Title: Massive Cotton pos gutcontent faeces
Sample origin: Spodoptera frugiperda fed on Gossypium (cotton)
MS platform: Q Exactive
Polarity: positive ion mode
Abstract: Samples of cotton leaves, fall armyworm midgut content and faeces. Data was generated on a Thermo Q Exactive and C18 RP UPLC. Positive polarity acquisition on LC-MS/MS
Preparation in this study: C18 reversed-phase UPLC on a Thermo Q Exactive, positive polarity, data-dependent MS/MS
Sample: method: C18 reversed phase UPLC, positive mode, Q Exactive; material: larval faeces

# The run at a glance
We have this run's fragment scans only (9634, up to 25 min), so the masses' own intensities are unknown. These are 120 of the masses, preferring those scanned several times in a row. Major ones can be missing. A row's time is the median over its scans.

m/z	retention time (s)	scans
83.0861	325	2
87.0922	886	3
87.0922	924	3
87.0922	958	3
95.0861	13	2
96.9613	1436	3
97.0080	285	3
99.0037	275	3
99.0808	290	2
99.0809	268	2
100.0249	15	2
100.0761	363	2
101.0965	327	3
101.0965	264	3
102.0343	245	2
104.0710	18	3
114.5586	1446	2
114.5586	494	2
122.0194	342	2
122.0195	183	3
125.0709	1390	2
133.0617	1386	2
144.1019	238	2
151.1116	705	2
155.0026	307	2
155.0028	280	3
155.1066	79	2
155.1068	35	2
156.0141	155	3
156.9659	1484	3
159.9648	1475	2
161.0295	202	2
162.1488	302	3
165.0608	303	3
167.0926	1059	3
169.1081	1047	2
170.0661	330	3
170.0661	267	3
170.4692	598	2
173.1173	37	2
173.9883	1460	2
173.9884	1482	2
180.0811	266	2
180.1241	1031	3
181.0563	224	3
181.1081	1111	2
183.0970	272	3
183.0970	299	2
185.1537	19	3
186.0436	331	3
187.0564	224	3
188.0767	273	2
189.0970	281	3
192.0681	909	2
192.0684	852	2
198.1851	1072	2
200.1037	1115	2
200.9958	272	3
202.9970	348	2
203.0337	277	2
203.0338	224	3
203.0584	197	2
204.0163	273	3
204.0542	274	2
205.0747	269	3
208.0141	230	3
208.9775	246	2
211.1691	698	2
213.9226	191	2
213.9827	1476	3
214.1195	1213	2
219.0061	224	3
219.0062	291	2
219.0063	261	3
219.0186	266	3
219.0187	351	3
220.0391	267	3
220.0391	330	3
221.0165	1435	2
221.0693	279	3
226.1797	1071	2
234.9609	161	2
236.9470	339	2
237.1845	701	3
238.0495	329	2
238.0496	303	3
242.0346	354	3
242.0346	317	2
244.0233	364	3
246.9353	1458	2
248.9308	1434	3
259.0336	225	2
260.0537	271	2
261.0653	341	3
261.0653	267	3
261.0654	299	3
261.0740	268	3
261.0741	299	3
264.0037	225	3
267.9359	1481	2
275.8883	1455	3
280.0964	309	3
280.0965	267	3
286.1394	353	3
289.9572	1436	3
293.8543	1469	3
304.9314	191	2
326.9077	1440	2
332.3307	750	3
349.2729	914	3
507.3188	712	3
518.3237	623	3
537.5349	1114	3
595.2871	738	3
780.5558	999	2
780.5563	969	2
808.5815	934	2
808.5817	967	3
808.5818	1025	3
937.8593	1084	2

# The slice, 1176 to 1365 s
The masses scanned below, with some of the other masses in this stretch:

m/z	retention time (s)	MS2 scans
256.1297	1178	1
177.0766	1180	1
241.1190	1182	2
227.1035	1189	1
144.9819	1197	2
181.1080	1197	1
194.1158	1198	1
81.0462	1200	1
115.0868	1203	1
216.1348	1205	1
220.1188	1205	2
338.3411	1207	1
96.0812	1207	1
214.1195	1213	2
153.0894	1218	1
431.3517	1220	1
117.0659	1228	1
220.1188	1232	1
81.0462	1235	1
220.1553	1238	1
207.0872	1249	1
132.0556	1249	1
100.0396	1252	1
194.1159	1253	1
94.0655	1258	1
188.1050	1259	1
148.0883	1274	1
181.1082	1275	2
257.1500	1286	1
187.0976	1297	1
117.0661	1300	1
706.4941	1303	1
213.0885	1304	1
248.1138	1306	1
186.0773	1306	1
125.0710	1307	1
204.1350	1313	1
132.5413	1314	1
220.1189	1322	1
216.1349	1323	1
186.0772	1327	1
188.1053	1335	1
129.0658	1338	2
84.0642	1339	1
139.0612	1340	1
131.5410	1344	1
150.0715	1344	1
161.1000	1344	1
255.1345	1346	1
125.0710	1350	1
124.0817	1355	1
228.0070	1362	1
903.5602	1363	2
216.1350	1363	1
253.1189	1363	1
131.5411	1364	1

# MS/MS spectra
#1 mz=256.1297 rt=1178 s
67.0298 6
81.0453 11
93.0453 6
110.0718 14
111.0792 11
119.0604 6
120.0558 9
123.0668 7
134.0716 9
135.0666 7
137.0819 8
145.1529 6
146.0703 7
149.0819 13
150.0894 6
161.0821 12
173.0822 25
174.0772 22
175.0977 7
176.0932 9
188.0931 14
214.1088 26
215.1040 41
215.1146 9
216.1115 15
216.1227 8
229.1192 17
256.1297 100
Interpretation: Neutral losses: HCN to 229.1192, C6H10O4 to 110.0718. By mass alone: 134.0716 C7H8N3+, 123.0668 C5H7N4+, 120.0558 C6H6N3+, 110.0718 C5H8N3+, 81.0453 C4H5N2+.

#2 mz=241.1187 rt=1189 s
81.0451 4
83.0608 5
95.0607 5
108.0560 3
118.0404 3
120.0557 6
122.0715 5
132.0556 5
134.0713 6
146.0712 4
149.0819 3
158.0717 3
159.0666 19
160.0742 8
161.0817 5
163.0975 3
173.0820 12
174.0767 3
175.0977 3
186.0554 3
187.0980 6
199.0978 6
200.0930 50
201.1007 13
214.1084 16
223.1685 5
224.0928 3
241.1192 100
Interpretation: Neutral losses: HCN to 214.1084. Ion formula probably C12H13N6+. Another ion of the same compound would help confirm this.

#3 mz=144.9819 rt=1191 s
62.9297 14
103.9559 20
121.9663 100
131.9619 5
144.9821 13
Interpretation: Reads as inorganic or metal-containing ion.

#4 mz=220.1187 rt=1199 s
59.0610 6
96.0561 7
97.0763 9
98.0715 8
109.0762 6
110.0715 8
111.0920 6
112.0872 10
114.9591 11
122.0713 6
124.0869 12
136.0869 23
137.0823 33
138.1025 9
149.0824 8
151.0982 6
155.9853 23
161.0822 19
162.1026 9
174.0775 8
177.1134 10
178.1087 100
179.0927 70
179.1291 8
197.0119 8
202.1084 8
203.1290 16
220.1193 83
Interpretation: Neutral losses: C2H2O to 178.1087, HNCO to 177.1134. Peaks explained: 179.0927 C8H11N4O+, 178.1087 C8H12N5+, 161.0822 C8H9N4+, 137.0823 C6H9N4+, 136.0869 C7H10N3+, 124.0869 C6H10N3+. Ion formula probably C10H14N5O+.

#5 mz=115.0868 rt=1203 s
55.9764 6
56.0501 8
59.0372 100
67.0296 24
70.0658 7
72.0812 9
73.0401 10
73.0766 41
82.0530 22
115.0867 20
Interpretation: Neutral losses: C2H2O to 73.0766, C3H6 to 73.0401. Peaks explained: 73.0766 C3H9N2+, 73.0401 C2H5N2O+, 72.0812 C4H10N+, 67.0296 C3H3N2+. Ion C5H11N2O+, likely [M+H]+ of C5H10N2O; structure open.

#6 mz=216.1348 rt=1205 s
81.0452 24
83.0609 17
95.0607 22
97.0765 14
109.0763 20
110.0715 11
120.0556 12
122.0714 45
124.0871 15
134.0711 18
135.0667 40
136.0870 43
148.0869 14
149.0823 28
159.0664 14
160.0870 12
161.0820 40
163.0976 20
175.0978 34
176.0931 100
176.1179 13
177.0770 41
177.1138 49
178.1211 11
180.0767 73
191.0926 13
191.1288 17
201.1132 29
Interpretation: By mass alone: 124.0871 C6H10N3+, 109.0763 C6H9N2+, 95.0607 C5H7N2+, 83.0609 C4H7N2+, 81.0452 C4H5N2+.

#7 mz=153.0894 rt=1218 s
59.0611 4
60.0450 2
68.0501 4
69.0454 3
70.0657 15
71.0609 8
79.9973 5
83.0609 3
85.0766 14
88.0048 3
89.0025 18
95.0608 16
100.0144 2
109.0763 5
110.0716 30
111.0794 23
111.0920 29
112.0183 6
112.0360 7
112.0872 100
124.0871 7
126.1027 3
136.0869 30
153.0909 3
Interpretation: Neutral losses: C2H2O to 111.0794. By mass alone: 136.0869 C7H10N3+, 112.0872 C5H10N3+, 111.0920 C6H11N2+, 110.0716 C5H8N3+, 95.0608 C5H7N2+.

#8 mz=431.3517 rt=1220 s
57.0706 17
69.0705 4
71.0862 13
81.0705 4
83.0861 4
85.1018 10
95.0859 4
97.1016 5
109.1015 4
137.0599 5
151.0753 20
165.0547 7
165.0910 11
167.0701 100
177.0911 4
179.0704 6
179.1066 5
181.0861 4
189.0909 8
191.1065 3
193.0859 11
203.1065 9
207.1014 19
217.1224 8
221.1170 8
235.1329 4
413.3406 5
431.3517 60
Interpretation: Fragment formulas: 167.0701 C9H11O3+, 151.0753 C9H11O2+. Ion C28H47O3+, likely [M+H]+ of C28H46O3; structure open. Likely class: Prenol lipids.
Ranked candidates for C28H46O3 [M+H]+: CC(=CCC1=C(O)C(C)=C(C)C(=O)C1=O)CCCC(C)CCCC(C)CCCC(C)C: 25%; CC1=C(C)C2=C(CCC(C)(CCCC(C)CCCC(C)CCCC(C)C)O2)C(=O)C1=O: 19%; 2-hexadecyl-2,7,8-trimethyl-3,4-dihydrochromene-5,6-dione, CCCCCCCCCCCCCCCCC1(C)CCC2=C(O1)C(C)=C(C)C(=O)C2=O: 3%; none of these: 53%

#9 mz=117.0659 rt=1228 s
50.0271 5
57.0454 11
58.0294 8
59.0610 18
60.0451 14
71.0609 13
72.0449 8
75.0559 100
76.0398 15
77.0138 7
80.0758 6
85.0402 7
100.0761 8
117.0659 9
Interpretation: Neutral losses: C2H2O to 75.0559, CH2O2 to 71.0609, C2H4O2 to 57.0454. Assigned ions: 76.0398 C2H6NO2+, 75.0559 C2H7N2O+, 60.0451 C2H6NO+, 59.0610 C2H7N2+. Ion C4H9N2O2+, likely [M+H]+ of C4H8N2O2; structure open.
Ranked candidates for C4H8N2O2 [M+H]+: N-acetyl-2-aminoacetamide, CC(=O)NC(=O)CN: 11%; N-Acetylglycinamide, CC(=O)NCC(N)=O: 9%; none of these: 80%

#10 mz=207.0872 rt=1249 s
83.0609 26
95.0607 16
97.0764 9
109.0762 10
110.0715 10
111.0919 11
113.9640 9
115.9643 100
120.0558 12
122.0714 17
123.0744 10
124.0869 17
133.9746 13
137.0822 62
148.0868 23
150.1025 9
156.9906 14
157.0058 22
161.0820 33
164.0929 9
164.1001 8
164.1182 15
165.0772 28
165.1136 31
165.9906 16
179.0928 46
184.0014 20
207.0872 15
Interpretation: Neutral losses: CO to 179.0928, C2H2O to 165.0772, CH2O2 to 161.0820. Ion formula probably C9H11N4O2+. Another ion of the same compound would help confirm this.

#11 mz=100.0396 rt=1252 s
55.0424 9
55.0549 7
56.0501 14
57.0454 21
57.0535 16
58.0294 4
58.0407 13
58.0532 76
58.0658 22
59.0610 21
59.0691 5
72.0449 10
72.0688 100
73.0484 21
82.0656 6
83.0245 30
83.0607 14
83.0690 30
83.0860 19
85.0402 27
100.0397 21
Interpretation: Neutral losses: CO to 72.0449, CO2 to 56.0501. By mass alone: 72.0449 C3H6NO+, 56.0501 C3H6N+.

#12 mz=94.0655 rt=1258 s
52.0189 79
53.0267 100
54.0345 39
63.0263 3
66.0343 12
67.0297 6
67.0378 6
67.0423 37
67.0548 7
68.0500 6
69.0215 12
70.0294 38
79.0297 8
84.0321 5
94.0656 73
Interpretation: Neutral losses: C2H4 to 66.0343, C3H6 to 52.0189. Ion formula probably C6H8N+. May be an in-source fragment.

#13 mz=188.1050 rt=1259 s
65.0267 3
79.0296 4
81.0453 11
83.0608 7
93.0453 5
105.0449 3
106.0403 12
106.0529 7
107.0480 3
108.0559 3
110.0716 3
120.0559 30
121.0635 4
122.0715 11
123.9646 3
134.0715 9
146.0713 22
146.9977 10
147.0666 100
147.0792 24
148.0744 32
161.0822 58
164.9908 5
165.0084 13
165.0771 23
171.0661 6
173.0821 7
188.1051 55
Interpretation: By mass alone: 161.0822 C8H9N4+, 147.0666 C7H7N4+, 146.0713 C8H8N3+, 122.0715 C6H8N3+, 120.0559 C6H6N3+.

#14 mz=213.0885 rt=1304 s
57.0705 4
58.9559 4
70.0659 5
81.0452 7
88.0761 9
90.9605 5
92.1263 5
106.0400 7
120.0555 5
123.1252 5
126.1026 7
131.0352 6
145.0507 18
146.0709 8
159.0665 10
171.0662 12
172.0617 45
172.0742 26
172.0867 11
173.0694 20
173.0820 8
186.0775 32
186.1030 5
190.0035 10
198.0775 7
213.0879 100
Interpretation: Neutral losses: HCN to 186.0775. Ranked ion formulas (unconfirmed): C10H9N6+ 0.56. The first would be C10H8N6 as [M+H]+. Under C10H9N6+: assigned ions: 186.0775 C9H8N5+, 172.0617 C8H6N5+, 171.0662 C9H7N4+, 145.0507 C7H5N4+.

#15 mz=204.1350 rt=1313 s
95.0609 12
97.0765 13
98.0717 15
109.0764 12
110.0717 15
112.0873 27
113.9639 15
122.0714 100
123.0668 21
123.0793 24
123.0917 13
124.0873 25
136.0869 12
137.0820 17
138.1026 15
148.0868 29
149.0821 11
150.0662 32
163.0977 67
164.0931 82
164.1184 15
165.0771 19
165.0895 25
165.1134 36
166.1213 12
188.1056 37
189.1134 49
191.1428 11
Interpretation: By mass alone: 138.1026 C7H12N3+, 136.0869 C7H10N3+, 112.0873 C5H10N3+, 98.0717 C4H8N3+, 97.0765 C5H9N2+.

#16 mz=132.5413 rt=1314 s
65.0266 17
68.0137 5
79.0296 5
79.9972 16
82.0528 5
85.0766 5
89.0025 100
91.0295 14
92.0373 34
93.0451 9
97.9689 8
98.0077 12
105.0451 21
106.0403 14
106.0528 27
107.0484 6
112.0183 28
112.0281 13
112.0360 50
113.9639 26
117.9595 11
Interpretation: Unknown.

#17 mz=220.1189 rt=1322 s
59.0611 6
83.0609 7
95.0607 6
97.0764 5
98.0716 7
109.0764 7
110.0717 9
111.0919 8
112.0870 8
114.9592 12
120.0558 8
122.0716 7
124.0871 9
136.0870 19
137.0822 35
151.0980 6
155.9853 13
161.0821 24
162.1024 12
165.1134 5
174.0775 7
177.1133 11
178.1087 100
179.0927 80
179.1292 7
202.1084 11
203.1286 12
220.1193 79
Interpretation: Neutral losses: H2O to 202.1084, C2H2O to 178.1087, HNCO to 177.1133. Assigned ions: 179.0927 C8H11N4O+, 178.1087 C8H12N5+, 161.0821 C8H9N4+, 137.0822 C6H9N4+. Ion formula probably C10H14N5O+.

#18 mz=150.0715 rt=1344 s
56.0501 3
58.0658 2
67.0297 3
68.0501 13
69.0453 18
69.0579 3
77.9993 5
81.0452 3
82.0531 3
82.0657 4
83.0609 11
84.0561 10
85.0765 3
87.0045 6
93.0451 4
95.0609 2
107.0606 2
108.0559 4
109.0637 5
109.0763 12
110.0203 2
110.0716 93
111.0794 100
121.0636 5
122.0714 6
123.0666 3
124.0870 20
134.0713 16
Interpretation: Unassigned.

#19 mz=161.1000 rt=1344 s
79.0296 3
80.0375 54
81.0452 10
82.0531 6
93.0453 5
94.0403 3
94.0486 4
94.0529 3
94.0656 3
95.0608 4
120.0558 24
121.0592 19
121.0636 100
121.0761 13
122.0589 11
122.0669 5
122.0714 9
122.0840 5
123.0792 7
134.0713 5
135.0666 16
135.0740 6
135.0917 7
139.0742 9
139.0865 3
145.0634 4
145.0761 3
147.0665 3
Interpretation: Unknown.

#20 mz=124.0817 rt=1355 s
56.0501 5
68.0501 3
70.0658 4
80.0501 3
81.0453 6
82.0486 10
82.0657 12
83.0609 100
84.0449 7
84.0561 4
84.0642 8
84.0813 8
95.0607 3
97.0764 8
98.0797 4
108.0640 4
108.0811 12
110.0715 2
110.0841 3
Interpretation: No confident match or formula.

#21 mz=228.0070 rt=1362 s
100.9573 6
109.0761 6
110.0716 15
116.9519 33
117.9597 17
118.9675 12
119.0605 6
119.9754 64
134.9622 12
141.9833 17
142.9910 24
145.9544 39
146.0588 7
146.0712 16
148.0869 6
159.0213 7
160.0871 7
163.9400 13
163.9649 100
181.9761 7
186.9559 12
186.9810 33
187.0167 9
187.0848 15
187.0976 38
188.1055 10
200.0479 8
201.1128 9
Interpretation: Reads as metal adduct ion.

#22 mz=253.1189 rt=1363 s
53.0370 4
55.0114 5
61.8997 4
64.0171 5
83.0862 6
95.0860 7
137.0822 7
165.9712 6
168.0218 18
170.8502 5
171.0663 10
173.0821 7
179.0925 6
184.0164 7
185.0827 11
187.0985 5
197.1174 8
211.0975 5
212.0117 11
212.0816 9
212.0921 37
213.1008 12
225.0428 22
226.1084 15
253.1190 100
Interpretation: Neutral losses: HCN to 226.1084. Composition C13H13N6+; not identified further. Another ion of the same compound would help confirm this.

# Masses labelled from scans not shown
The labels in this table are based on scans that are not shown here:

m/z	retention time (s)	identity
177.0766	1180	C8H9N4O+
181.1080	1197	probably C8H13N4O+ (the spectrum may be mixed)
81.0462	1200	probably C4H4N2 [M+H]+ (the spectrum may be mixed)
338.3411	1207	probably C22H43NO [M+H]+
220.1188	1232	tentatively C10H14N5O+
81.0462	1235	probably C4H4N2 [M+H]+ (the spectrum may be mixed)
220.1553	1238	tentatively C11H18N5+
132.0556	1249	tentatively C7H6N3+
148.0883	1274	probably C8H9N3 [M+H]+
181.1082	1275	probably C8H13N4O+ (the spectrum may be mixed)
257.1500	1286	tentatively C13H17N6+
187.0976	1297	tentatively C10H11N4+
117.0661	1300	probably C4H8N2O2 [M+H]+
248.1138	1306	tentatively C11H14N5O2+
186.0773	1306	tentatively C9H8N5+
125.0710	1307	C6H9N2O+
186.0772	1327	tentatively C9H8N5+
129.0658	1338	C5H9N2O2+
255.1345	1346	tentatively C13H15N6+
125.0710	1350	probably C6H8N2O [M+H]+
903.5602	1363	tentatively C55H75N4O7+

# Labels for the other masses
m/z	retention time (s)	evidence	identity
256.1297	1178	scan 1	unknown
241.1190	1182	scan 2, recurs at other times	tentatively C12H13N6+ (perhaps background, or a peak's tail)
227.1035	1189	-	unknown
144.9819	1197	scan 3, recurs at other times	probably an inorganic or metal-containing ion (perhaps background, or a peak's tail)
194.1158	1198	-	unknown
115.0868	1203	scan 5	probably C5H10N2O [M+H]+
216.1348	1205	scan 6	unknown
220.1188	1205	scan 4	tentatively C10H14N5O+
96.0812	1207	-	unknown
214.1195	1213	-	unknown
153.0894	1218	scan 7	unknown
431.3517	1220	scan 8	probably C28H46O3 [M+H]+
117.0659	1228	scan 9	probably C4H8N2O2 [M+H]+
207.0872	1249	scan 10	tentatively C9H11N4O2+
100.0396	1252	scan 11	unknown
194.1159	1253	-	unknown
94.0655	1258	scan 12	tentatively C6H8N+
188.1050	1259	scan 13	unknown
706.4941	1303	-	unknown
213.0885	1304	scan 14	unknown
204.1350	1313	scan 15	unknown
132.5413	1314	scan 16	unknown
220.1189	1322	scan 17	tentatively C10H14N5O+
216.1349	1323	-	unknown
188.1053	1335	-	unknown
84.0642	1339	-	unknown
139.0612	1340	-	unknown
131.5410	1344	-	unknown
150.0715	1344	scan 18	unknown
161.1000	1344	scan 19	unknown
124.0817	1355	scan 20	unknown
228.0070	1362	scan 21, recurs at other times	probably a metal adduct ion (perhaps background, or a peak's tail)
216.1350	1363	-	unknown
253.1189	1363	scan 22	probably C13H13N6+
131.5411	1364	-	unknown